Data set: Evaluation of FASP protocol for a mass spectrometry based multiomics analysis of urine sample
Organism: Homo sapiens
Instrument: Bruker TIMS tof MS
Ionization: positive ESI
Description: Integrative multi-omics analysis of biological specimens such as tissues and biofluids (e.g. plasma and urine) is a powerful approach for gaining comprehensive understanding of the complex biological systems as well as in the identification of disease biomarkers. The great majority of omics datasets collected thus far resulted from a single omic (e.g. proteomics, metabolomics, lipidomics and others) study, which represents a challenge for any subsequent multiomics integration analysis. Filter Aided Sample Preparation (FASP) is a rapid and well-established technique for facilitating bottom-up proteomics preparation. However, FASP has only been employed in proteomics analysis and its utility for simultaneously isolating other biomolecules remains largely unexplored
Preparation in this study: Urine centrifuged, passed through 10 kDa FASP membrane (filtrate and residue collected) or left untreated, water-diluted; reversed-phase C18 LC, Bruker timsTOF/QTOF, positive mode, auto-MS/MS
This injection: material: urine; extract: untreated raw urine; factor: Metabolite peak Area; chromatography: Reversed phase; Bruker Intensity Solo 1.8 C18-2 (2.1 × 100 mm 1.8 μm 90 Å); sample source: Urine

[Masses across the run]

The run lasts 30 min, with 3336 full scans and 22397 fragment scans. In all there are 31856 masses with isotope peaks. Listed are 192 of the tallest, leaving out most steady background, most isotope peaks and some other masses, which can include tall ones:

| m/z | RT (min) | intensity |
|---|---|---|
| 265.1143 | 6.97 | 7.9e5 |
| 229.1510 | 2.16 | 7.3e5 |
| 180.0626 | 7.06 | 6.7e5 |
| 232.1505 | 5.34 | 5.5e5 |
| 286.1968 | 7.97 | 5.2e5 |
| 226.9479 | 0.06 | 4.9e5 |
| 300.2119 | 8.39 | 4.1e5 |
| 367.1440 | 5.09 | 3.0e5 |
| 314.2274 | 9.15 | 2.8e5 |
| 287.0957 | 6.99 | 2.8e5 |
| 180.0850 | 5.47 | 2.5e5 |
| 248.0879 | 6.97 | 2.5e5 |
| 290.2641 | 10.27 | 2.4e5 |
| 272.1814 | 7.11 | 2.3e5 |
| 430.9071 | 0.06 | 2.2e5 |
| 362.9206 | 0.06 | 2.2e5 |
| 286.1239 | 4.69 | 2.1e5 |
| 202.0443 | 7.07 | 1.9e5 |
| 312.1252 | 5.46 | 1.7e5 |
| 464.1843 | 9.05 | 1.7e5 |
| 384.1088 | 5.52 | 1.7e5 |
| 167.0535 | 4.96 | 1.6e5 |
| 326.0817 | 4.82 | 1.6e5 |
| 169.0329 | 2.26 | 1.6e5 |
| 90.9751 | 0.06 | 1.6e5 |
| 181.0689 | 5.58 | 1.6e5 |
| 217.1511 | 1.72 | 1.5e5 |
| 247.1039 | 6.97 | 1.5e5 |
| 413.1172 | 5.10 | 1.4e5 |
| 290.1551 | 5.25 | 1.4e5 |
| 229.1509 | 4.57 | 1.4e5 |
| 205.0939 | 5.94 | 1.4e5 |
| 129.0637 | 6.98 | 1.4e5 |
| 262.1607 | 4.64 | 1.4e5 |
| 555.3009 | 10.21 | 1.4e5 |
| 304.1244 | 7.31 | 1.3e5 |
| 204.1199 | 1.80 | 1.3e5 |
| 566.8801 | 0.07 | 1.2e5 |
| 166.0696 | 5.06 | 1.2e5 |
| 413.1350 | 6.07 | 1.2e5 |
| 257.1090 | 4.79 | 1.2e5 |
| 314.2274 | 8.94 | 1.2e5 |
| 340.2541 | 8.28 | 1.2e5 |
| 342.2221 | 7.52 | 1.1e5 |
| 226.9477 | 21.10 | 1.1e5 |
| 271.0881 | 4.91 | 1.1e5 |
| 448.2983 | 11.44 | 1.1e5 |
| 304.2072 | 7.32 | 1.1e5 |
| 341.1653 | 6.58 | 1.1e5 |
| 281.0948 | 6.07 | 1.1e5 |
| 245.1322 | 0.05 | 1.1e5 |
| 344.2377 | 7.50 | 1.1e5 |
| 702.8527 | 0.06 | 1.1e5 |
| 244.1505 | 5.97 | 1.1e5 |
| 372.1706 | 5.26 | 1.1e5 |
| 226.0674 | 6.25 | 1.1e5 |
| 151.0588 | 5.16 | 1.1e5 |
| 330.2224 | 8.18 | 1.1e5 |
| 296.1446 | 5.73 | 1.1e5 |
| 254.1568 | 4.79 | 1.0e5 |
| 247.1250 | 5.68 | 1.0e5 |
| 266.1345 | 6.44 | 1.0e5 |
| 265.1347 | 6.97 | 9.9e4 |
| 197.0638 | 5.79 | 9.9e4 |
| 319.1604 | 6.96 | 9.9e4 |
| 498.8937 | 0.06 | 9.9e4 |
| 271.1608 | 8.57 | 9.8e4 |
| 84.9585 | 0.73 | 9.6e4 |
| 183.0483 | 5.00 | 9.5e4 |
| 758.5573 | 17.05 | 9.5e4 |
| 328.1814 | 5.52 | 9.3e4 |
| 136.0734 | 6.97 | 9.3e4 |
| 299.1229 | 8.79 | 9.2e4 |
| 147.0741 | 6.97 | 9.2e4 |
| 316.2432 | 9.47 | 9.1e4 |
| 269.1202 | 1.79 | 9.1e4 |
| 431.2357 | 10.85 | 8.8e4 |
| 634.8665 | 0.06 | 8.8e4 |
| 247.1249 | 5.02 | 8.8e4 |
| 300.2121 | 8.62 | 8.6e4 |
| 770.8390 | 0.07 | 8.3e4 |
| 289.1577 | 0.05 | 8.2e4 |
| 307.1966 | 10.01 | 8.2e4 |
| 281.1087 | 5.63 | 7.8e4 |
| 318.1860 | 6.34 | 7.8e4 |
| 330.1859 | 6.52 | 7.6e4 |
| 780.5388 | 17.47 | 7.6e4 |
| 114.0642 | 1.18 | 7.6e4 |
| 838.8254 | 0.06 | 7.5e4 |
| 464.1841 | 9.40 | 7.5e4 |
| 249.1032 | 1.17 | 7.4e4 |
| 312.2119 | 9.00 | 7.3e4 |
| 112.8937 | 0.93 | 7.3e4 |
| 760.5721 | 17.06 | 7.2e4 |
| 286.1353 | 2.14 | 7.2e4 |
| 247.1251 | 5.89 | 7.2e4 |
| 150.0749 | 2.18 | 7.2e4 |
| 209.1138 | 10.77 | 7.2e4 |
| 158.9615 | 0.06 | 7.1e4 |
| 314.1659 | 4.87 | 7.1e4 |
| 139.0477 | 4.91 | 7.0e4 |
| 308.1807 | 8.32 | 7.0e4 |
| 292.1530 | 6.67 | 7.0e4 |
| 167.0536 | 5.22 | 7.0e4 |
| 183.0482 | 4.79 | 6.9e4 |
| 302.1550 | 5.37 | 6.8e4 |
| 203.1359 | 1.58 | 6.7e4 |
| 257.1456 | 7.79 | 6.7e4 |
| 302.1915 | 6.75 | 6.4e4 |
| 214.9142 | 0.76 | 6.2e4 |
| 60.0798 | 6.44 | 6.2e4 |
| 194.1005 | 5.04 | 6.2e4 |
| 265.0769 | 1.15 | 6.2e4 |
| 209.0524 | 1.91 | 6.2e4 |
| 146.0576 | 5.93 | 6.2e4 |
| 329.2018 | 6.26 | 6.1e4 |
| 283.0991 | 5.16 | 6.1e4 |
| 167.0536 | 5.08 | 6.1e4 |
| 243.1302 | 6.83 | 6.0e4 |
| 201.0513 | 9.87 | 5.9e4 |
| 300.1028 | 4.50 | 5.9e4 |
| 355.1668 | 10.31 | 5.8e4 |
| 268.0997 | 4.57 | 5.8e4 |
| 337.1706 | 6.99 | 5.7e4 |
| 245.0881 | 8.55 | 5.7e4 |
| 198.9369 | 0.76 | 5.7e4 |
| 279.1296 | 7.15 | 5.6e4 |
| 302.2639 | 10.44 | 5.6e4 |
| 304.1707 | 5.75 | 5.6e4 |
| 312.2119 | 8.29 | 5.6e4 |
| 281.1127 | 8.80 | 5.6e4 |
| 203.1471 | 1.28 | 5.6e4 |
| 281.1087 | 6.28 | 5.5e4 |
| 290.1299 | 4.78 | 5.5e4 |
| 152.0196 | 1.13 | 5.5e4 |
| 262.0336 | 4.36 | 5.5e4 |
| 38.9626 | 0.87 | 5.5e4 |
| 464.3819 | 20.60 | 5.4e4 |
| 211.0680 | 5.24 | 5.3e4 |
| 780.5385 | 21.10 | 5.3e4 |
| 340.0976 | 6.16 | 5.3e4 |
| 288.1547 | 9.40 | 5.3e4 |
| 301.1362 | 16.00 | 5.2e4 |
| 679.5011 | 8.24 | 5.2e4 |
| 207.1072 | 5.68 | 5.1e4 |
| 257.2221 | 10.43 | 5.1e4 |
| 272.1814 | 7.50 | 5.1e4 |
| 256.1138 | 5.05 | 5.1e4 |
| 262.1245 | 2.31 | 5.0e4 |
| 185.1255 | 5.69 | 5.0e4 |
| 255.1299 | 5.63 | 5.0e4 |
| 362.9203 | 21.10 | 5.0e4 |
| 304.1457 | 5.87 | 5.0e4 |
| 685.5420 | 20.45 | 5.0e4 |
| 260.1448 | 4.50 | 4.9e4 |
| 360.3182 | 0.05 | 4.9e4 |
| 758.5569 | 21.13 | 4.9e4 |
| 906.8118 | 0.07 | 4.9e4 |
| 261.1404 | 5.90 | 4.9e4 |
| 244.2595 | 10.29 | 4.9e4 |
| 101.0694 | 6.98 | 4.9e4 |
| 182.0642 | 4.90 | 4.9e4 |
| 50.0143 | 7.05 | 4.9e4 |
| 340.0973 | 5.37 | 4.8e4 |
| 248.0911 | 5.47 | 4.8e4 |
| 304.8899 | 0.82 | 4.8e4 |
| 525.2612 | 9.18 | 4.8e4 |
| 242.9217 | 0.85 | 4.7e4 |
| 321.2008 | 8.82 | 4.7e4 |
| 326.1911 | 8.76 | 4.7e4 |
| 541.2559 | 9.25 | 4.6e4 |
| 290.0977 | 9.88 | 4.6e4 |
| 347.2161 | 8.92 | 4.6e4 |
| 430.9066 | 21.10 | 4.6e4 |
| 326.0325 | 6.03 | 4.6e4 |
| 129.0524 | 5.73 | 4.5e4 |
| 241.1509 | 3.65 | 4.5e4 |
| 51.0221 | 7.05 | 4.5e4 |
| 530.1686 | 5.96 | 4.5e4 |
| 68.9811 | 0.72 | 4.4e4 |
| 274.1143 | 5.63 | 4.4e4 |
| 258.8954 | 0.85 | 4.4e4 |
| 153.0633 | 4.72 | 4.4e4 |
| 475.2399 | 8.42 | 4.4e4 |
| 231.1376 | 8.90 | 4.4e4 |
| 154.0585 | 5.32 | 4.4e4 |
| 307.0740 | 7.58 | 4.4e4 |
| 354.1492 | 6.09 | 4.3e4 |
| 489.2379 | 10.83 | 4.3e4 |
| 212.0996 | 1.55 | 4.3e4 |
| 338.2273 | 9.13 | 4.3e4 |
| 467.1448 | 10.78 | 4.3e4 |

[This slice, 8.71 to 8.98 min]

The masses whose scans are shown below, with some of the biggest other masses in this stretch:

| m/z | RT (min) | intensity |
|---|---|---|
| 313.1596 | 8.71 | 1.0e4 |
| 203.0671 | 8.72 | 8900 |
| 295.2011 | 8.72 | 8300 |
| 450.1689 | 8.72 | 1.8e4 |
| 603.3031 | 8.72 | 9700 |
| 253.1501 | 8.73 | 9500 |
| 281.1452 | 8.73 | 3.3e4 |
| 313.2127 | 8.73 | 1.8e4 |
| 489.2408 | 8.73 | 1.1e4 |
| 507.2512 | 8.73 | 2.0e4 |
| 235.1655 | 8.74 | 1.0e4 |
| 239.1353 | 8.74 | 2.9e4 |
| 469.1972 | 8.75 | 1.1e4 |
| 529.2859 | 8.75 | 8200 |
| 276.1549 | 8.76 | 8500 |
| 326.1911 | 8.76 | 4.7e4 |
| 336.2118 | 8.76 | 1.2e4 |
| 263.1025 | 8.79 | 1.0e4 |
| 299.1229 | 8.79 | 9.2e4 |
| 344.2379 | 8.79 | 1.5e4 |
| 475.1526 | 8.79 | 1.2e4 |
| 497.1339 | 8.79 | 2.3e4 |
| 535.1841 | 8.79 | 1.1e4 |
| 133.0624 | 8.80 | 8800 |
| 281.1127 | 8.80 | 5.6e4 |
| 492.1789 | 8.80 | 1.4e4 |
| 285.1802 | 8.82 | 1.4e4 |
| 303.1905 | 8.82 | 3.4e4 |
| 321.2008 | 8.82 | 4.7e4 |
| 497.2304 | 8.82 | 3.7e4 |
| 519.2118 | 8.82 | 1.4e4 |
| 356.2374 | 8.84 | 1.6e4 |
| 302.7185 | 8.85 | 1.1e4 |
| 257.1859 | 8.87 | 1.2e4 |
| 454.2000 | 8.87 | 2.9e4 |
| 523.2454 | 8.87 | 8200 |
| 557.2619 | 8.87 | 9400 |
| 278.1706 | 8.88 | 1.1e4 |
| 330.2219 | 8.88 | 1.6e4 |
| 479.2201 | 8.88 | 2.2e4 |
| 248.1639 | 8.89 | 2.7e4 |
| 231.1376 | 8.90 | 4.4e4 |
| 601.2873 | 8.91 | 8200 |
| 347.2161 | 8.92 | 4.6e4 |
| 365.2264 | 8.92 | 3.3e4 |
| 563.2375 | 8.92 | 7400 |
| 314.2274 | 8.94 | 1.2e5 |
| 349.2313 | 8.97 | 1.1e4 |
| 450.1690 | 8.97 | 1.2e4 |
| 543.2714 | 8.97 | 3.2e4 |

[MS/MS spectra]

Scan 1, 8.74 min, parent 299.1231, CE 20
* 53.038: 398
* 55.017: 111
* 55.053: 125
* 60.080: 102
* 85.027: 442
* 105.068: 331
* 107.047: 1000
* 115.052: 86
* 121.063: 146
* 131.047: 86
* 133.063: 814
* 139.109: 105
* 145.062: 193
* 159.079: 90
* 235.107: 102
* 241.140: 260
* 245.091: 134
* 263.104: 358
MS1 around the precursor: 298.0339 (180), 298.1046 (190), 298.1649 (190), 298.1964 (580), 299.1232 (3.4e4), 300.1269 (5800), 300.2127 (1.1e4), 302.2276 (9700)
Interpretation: Enterolactone, O=C1OCC(Cc2cccc(O)c2)C1Cc1cccc(O)c1 or a close isomer (C18H18O4, [M+H]+).
Peak formulas, by exact mass:
  263.104 = C18H15O2+ (2 H2O lost)
  159.079 = C11H11O+
  133.063 = C9H9O+
  131.047 = C9H7O+
  121.063 = C8H9O+
  115.052 = C9H7+
  107.047 = C7H7O+
  105.068 = C8H9+
  85.027 = C4H5O2+
  55.053 = C4H7+
  55.017 = C3H3O+
  53.038 = C4H5+
Structure candidates for C18H18O4 [M+H]+, most likely first:
  Enterolactone, O=C1OCC(Cc2cccc(O)c2)C1Cc1cccc(O)c1 25%
  4,5-bis[(3-hydroxyphenyl)methyl]oxolan-3-one, O=C1COC(Cc2cccc(O)c2)C1Cc1cccc(O)c1 4%
  none of these 71%

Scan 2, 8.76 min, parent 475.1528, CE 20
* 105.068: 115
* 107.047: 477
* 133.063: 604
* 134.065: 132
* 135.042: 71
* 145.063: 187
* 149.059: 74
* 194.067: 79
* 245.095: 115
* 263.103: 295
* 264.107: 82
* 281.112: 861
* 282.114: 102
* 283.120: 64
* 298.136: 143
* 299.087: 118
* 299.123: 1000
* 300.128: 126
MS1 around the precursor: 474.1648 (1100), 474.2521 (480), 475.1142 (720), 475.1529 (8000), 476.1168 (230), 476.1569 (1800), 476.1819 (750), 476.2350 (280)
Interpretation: Ion C24H27O10+, likely [M+H]+ of C24H26O10; structure open. Class: Lignan glycosides.
Peak formulas, by exact mass:
  299.123 = C18H19O4+
  299.087 = C17H15O5+
  263.103 = C18H15O2+
  245.095 = C18H13O+
  149.059 = C9H9O2+
  145.063 = C10H9O+
  135.042 = C8H7O2+
  133.063 = C9H9O+
  107.047 = C7H7O+
  105.068 = C8H9+
Structure candidates for C24H26O10 [M+H]+, most likely first:
  Enterolactone 3''-glucuronide, O=C1OCC(Cc2cccc(OC3OC(C(=O)O)C(O)C(O)C3O)c2)C1Cc1cccc(O)c1 36%
  Enterolactone 3'-glucuronide, O=C1OCC(Cc2cccc(O)c2)C1Cc1cccc(OC2OC(C(=O)O)C(O)C(O)C2O)c1 32%
  none of these 32%

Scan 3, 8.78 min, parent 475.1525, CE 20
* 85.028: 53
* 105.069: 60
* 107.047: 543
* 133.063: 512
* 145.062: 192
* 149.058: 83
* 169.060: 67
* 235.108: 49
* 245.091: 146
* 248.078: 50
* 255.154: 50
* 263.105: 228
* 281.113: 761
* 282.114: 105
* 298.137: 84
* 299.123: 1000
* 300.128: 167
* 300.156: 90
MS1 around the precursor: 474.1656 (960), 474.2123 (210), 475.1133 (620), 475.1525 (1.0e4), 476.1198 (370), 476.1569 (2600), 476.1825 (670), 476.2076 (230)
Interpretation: Ion C24H27O10+, likely [M+H]+ of C24H26O10; structure open. Class: Lignan glycosides.
Peak formulas, by exact mass:
  299.123 = C18H19O4+
  281.113 = C18H17O3+
  263.105 = C18H15O2+
  235.108 = C17H15O+
  149.058 = C9H9O2+
  145.062 = C10H9O+
  133.063 = C9H9O+
  107.047 = C7H7O+
  105.069 = C8H9+
  85.028 = C4H5O2+
Structure candidates for C24H26O10 [M+H]+, most likely first:
  Enterolactone 3''-glucuronide, O=C1OCC(Cc2cccc(OC3OC(C(=O)O)C(O)C(O)C3O)c2)C1Cc1cccc(O)c1 36%
  Enterolactone 3'-glucuronide, O=C1OCC(Cc2cccc(O)c2)C1Cc1cccc(OC2OC(C(=O)O)C(O)C(O)C2O)c1 32%
  none of these 32%

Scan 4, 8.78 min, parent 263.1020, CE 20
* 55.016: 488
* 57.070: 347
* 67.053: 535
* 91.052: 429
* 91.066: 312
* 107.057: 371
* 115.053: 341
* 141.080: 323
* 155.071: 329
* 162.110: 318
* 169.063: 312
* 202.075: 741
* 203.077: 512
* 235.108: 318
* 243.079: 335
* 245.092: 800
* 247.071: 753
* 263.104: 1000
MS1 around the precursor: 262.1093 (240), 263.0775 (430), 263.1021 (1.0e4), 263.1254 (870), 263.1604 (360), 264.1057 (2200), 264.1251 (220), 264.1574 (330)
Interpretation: Elutes with scan 1, whose fragments include this mass, so it may be a piece broken off in the ion source. Going by this scan only: Best ion formula, uncertain: C18H15O2+. Another ion of the same compound would help confirm this.
Peak formulas, by exact mass:
  263.104 = C18H15O2+ precursor
  247.071 = C17H11O2+ (CH4 lost)
  245.092 = C18H13O+ (H2O lost)
  235.108 = C17H15O+ (CO lost)
  169.063 = C12H9O+ (C6H6O lost)
  115.053 = C9H7+
  91.052 = C7H7+
  67.053 = C5H7+
  55.016 = C3H3O+

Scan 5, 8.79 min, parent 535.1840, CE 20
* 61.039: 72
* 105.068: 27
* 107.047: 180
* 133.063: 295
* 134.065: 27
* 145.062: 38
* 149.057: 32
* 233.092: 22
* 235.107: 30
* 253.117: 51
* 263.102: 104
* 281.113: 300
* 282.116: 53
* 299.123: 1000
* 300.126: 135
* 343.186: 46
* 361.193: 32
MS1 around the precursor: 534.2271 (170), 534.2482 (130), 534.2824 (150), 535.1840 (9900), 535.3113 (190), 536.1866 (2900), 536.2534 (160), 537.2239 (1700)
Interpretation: Best ion formula, uncertain: C25H36KO10+. Another ion of the same compound would help confirm this.
Peak formulas, by exact mass:
  253.117 = C12H22KO3+
  133.063 = C9H9O+
  107.047 = C7H7O+

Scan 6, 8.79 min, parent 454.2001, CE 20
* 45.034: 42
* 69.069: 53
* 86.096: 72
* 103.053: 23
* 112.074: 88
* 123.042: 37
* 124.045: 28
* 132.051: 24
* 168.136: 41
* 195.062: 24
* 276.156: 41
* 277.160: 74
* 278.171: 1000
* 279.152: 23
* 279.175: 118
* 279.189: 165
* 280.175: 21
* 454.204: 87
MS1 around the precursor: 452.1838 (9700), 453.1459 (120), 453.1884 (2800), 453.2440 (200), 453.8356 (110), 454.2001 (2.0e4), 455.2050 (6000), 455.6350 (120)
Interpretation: Ion formula C22H32NO9+; adduct and structure open. Class: Organooxygen compounds.
Peak formulas, by exact mass:
  454.204 = C22H32NO9+ precursor
  168.136 = C10H18NO+
  112.074 = C6H10NO+
  86.096 = C5H12N+
  69.069 = C5H9+
  45.034 = C2H5O+

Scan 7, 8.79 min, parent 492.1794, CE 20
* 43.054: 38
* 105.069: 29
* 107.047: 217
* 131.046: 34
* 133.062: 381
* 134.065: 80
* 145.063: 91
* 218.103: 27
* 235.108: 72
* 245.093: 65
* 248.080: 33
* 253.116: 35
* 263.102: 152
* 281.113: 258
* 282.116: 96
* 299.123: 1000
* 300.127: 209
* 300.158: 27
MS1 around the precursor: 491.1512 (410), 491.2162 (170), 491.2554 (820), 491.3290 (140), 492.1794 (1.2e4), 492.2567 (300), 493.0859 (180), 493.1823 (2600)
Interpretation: Comes out with scan 2, and together they fit one molecule, C24H26O10, as [M+H]+ there and [M+NH4]+ here. The ion is then C24H30NO10+.
Peak formulas, by exact mass:
  281.113 = C18H17O3+
  245.093 = C18H13O+
  235.108 = C17H15O+
  145.063 = C10H9O+
  133.062 = C9H9O+
  107.047 = C7H7O+

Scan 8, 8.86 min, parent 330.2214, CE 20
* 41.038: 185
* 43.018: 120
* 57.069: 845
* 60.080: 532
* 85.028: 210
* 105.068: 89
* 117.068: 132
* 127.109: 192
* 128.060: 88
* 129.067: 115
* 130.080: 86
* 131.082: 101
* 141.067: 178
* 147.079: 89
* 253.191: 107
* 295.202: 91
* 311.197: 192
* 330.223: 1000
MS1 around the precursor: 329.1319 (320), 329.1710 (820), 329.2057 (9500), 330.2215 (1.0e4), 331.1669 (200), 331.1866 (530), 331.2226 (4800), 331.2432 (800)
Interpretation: Low-mass fragments fit 60.080 C3H10N+, 57.069 C4H9+, 43.018 C2H3O+, 41.038 C3H5+. No formula scored well. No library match.

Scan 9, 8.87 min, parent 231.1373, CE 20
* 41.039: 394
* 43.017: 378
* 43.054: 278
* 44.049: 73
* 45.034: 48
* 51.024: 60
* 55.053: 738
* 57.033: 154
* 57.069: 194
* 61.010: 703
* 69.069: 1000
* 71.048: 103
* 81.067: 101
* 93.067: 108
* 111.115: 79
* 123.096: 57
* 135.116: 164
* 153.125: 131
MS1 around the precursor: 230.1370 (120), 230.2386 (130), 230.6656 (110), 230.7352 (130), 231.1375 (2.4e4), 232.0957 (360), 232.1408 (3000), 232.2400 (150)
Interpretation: Ion formula C12H23O2S+; adduct and structure open.
Peak formulas, by exact mass:
  135.116 = C10H15+
  111.115 = C8H15+
  71.048 = C4H7O+
  69.069 = C5H9+
  61.010 = C2H5S+
  57.069 = C4H9+
  57.033 = C3H5O+
  55.053 = C4H7+
  51.024 = C4H3+
  45.034 = C2H5O+
  43.054 = C3H7+
  43.017 = C2H3O+
  41.039 = C3H5+

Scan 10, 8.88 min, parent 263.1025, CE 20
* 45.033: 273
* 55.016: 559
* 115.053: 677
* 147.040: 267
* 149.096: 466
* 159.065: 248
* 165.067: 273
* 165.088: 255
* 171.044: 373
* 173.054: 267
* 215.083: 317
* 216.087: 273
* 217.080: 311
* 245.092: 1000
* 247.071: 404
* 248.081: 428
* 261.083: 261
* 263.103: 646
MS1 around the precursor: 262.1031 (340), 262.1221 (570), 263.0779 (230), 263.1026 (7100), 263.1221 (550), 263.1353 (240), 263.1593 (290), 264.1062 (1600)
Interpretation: Comes out with scan 1, whose fragments include this mass, so it may be a piece formed before the scan. Going by this scan only: Best ion formula, uncertain: C18H15O2+. Another ion of the same compound would help confirm this.

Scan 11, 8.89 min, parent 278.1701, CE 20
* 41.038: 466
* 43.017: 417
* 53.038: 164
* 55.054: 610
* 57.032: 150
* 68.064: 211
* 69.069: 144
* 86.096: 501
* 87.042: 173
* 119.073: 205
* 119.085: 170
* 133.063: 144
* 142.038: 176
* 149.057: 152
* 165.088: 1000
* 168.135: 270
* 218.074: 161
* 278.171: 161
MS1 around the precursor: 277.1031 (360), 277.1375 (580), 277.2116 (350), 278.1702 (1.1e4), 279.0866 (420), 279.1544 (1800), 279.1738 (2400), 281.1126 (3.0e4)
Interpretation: Comes out with scan 6, which has this ion among its fragments, so it may be a piece broken off in the ion source. From this scan alone: Ion formula C16H24NO3+; adduct and structure open. This scan alone may not settle the call.
Peak formulas, by exact mass:
  278.171 = C16H24NO3+ precursor
  149.057 = C9H9O2+
  133.063 = C9H9O+
  119.085 = C9H11+
  87.042 = C4H7O2+
  86.096 = C5H12N+
  69.069 = C5H9+
  57.032 = C3H5O+
  55.054 = C4H7+
  53.038 = C4H5+
  43.017 = C2H3O+
  41.038 = C3H5+

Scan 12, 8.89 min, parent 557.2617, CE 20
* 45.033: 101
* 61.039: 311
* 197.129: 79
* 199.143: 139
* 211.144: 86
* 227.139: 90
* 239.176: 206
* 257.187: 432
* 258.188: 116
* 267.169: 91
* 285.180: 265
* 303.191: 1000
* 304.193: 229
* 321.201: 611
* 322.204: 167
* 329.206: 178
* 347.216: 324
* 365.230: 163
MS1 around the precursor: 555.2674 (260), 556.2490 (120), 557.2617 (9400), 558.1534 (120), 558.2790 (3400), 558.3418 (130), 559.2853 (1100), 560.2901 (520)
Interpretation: Low-mass fragments fit 45.033 C2H5O+. No formula scored well. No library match.

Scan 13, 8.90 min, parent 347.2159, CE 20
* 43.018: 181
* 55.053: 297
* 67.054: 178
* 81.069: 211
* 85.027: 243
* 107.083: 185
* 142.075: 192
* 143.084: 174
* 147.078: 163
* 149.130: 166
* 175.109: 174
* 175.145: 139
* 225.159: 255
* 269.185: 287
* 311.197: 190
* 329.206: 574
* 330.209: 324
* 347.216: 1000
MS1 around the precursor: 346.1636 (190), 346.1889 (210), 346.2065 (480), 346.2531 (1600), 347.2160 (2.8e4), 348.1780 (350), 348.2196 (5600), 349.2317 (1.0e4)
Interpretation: Ion C21H31O4+, likely [M+H]+ of C21H30O4; structure open. This scan alone may not settle the call.
Peak formulas, by exact mass:
  347.216 = C21H31O4+ precursor
  329.206 = C21H29O3+ (H2O lost)
  311.197 = C21H27O2+ (2 H2O lost)
  175.145 = C13H19+
  175.109 = C12H15O+
  149.130 = C11H17+
  147.078 = C10H11O+
  143.084 = C11H11+
  107.083 = C8H11+
  85.027 = C4H5O2+
  81.069 = C6H9+
  67.054 = C5H7+
  55.053 = C4H7+
  43.018 = C2H3O+
Structure candidates, most likely first:
  CC12CCCC=C1CCC1C2C(=O)CC2(C)C1CCC2(O)C(=O)CO as [M+H]+ 12%
  Corticosterone, CC12CCC(=O)C=C1CCC1C2C(O)CC2(C)C(C(=O)CO)CCC12 as [M+H]+ 9%
  Tetrahydrocortisone, CC12CCC(O)CC1CCC1C2C(=O)CC2(C)C1CCC2(O)C(=O)CO as [M+H-H2O]+ 3%
  none of these 76%

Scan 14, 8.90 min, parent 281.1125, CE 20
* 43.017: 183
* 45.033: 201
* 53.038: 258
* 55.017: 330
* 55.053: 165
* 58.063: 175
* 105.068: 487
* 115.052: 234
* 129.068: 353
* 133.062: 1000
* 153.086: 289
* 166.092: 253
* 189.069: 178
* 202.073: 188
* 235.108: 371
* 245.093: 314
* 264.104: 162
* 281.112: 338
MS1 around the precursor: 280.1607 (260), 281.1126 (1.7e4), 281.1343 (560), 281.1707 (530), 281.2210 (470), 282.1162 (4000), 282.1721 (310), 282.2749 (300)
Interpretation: Elutes with scan 1, and the two masses fit one molecule, C18H18O4, as [M+H]+ there and [M+H-H2O]+ here. The ion is then C18H17O3+.
Peak formulas, by exact mass:
  245.093 = C18H13O+ (2 H2O lost)
  235.108 = C17H15O+ (CH2O2 lost)
  189.069 = C15H9+ (C3H8O3 lost)
  129.068 = C10H9+
  115.052 = C9H7+
  105.068 = C8H9+
  55.053 = C4H7+
  55.017 = C3H3O+
  53.038 = C4H5+
  45.033 = C2H5O+
  43.017 = C2H3O+

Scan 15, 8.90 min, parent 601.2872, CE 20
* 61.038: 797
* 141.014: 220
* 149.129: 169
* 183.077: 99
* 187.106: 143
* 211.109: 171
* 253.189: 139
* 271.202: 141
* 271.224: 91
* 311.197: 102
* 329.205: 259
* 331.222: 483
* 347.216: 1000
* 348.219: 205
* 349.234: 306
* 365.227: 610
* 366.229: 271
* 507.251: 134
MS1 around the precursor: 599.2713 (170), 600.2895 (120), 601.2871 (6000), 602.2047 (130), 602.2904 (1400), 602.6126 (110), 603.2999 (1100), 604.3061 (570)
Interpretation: No formula scored well. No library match.

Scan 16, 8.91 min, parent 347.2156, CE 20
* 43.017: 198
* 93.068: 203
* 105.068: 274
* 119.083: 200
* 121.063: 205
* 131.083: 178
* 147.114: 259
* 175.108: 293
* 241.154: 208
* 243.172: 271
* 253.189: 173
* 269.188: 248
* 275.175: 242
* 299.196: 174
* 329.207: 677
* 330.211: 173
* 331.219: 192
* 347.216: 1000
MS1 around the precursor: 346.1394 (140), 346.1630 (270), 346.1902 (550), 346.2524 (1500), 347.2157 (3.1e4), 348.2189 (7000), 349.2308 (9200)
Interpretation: Ion C21H31O4+, likely [M+H]+ of C21H30O4; structure open. This scan alone may not settle the call.
Peak formulas, by exact mass:
  347.216 = C21H31O4+ precursor
  329.207 = C21H29O3+ (H2O lost)
  299.196 = C20H27O2+ (CH4O2 lost)
  275.175 = C21H23+
  269.188 = C19H25O+ (C2H6O3 lost)
  243.172 = C17H23O+
  131.083 = C10H11+
  121.063 = C8H9O+
  119.083 = C9H11+
  105.068 = C8H9+
  93.068 = C7H9+
  43.017 = C2H3O+
Structure candidates, most likely first:
  CC12CCCC=C1CCC1C2C(=O)CC2(C)C1CCC2(O)C(=O)CO as [M+H]+ 12%
  Corticosterone, CC12CCC(=O)C=C1CCC1C2C(O)CC2(C)C(C(=O)CO)CCC12 as [M+H]+ 9%
  Tetrahydrocortisone, CC12CCC(O)CC1CCC1C2C(=O)CC2(C)C1CCC2(O)C(=O)CO as [M+H-H2O]+ 3%
  none of these 76%

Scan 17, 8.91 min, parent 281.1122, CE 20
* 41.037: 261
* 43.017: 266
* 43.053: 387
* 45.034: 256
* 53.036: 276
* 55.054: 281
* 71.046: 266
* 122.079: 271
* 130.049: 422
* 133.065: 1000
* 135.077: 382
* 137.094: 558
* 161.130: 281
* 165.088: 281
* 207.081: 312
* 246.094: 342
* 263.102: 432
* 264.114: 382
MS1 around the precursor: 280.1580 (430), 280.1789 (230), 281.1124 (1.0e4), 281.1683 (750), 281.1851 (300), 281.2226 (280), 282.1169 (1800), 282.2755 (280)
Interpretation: Appears at about the same time as scan 1, and the two masses fit one molecule, C18H18O4, as [M+H]+ there and [M+H-H2O]+ here. So this ion is probably C18H17O3+.

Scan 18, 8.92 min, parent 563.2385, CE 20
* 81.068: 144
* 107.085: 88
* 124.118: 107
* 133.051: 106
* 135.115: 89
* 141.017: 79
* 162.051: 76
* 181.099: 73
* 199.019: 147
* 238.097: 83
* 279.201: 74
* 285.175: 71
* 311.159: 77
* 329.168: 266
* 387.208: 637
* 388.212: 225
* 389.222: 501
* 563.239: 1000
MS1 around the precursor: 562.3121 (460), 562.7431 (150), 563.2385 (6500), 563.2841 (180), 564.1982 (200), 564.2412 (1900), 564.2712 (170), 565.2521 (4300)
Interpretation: Best ion formula, uncertain: C27H40NaO11+. This scan alone may not settle the call.
Peak formulas, by exact mass:
  563.239 = C27H40NaO11+ precursor
  387.208 = C21H32NaO5+
  329.168 = C18H26NaO4+
  107.085 = C8H11+

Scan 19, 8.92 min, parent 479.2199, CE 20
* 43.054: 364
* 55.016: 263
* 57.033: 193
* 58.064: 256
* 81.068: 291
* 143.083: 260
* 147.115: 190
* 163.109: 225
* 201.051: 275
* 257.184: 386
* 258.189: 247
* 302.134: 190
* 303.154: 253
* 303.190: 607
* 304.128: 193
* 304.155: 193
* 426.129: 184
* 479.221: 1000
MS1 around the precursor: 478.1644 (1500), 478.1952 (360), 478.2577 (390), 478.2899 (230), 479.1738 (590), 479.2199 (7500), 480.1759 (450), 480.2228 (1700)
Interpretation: Best ion formula, uncertain: C25H35O9+. This scan alone may not settle the call.

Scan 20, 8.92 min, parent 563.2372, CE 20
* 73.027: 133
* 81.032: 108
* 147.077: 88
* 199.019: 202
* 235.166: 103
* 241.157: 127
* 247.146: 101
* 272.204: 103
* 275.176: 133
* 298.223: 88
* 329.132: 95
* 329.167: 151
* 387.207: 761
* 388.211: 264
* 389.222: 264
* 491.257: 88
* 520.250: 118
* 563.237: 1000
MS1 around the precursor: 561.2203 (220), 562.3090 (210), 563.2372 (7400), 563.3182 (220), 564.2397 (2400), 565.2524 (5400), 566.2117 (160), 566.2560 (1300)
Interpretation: Best ion formula, uncertain: C27H40NaO11+. This scan alone may not settle the call.
Peak formulas, by exact mass:
  563.237 = C27H40NaO11+ precursor
  329.167 = C18H26NaO4+
  329.132 = C17H22NaO5+
  147.077 = C8H12NaO+
  73.027 = C3H5O2+

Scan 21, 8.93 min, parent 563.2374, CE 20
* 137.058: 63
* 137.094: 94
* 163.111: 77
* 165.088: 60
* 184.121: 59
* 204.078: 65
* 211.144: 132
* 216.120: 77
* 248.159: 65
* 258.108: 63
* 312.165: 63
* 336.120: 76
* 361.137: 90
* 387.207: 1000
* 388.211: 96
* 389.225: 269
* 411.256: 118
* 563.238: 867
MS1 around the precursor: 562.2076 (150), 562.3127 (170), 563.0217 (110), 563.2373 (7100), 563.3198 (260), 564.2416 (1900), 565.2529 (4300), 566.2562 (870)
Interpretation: Best ion formula, uncertain: C27H40NaO11+. This scan alone may not settle the call.

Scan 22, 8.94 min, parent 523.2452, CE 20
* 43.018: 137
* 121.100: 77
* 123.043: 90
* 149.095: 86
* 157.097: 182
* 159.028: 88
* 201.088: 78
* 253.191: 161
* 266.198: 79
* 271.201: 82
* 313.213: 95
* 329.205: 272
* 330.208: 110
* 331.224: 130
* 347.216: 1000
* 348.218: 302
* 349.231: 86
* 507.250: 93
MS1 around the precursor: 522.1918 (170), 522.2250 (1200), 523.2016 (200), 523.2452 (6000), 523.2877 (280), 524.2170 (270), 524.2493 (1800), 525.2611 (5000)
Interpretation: Best ion formula, uncertain: C27H39O10+. This scan alone may not settle the call.
Peak formulas, by exact mass:
  347.216 = C21H31O4+
  331.224 = C21H31O3+
  313.213 = C21H29O2+
  271.201 = C19H27O+
  253.191 = C19H25+
  201.088 = C13H13O2+
  159.028 = C6H7O5+
  149.095 = C10H13O+
  123.043 = C7H7O2+
  121.100 = C9H13+
  43.018 = C2H3O+

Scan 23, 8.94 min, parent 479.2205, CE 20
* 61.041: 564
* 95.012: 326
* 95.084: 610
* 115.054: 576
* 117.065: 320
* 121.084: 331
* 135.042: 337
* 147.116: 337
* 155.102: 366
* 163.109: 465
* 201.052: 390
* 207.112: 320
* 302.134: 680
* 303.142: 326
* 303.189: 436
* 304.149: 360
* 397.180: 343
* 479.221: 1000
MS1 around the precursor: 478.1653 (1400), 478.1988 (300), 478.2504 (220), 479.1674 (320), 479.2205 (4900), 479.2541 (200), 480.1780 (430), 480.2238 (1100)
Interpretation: Best ion formula, uncertain: C25H35O9+. This scan alone may not settle the call.
Peak formulas, by exact mass:
  479.221 = C25H35O9+ precursor
  397.180 = C20H29O8+ (C5H6O lost)
  303.142 = C14H23O7+
  201.052 = C12H9O3+
  147.116 = C11H15+
  135.042 = C8H7O2+
  121.084 = C5H13O3+
  115.054 = C9H7+
  95.084 = C7H11+
  95.012 = C5H3O2+

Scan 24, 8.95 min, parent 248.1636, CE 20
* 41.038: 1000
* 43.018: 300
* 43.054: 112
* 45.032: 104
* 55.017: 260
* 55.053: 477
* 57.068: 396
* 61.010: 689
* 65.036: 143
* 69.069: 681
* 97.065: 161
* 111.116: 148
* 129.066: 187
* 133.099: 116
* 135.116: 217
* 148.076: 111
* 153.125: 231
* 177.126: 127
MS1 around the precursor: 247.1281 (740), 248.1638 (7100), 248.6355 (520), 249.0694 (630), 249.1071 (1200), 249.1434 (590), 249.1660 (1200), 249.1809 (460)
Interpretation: Best ion formula, uncertain: C12H26NO2S+.
Peak formulas, by exact mass:
  153.125 = C10H17O+
  135.116 = C10H15+
  133.099 = C10H13+
  111.116 = C8H15+
  97.065 = C6H9O+
  69.069 = C5H9+
  61.010 = C2H5S+
  57.068 = C4H9+
  55.053 = C4H7+
  55.017 = C3H3O+
  45.032 = C2H5O+
  43.054 = C3H7+
  43.018 = C2H3O+
  41.038 = C3H5+

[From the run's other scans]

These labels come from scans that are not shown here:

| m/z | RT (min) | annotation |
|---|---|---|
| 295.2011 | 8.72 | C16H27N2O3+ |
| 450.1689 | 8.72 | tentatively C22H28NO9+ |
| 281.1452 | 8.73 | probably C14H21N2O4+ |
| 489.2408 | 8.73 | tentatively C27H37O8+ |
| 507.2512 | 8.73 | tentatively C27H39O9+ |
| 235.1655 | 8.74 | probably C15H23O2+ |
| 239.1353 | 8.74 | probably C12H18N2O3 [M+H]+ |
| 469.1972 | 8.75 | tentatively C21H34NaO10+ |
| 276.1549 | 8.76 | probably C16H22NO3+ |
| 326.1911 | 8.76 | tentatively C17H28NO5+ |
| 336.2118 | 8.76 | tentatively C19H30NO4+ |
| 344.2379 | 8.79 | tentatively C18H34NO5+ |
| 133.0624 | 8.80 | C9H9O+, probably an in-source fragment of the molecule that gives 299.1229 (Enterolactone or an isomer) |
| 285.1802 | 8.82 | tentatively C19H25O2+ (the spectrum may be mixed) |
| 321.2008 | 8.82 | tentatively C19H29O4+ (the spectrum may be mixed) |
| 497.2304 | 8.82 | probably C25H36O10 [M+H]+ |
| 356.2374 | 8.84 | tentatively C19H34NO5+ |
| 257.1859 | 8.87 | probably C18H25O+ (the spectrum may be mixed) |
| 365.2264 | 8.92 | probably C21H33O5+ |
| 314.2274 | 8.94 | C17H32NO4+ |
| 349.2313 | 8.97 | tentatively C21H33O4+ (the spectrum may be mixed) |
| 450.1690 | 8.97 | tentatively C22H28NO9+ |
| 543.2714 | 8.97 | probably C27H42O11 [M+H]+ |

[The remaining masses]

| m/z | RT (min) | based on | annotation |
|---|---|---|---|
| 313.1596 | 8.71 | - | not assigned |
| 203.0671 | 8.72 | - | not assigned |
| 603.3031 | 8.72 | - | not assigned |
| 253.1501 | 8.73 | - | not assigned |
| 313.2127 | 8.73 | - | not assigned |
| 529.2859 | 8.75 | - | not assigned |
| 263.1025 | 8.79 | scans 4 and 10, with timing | C18H15O2+, probably an in-source fragment of the molecule that gives 299.1229 (Enterolactone or an isomer) |
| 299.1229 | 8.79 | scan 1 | Enterolactone or an isomer, C18H18O4 [M+H]+ |
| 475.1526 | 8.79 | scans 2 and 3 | probably C24H26O10 [M+H]+ |
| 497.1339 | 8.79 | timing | probably [M+Na]+ of the molecule that gives 475.1526 (C24H26O10) |
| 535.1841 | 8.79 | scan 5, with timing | probably [M+K]+ of the molecule that gives 497.2304 (C25H36O10) |
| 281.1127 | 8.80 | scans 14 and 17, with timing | probably [M+H-H2O]+ of the molecule that gives 299.1229 (Enterolactone or an isomer) |
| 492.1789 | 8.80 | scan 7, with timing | probably [M+NH4]+ of the molecule that gives 475.1526 (C24H26O10) |
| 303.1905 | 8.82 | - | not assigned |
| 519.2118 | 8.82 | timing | probably [M+Na]+ of the molecule that gives 497.2304 (C25H36O10) |
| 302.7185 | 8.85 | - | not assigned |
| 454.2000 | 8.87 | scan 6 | C22H32NO9+ |
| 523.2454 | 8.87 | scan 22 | tentatively C27H39O10+ |
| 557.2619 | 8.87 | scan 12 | not assigned |
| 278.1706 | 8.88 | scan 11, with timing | C16H24NO3+, probably an in-source fragment of the molecule that gives 454.2000 (C22H32NO9+) |
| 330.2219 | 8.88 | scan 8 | not assigned |
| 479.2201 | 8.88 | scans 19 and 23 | tentatively C25H35O9+ |
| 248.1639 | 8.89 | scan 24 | tentatively C12H26NO2S+ |
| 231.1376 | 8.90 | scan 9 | C12H23O2S+ |
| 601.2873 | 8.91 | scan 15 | not assigned |
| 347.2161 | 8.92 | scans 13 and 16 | probably C21H30O4 [M+H]+ |
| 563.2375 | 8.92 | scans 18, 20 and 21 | tentatively C27H40NaO11+ |

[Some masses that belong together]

- At 8.79 min, 4 masses probably come from one molecule, Enterolactone or an isomer (C18H18O4): 299.1229 [M+H]+, 281.1127 [M+H-H2O]+, 133.0624 fragment and 263.1025 fragment.
- At 8.79 min, 3 masses probably come from one molecule, C24H26O10: 475.1526 [M+H]+, 497.1339 [M+Na]+ and 492.1789 [M+NH4]+.
- At 8.82 min, 3 masses probably come from one molecule, C25H36O10: 497.2304 [M+H]+, 519.2118 [M+Na]+ and 535.1841 [M+K]+.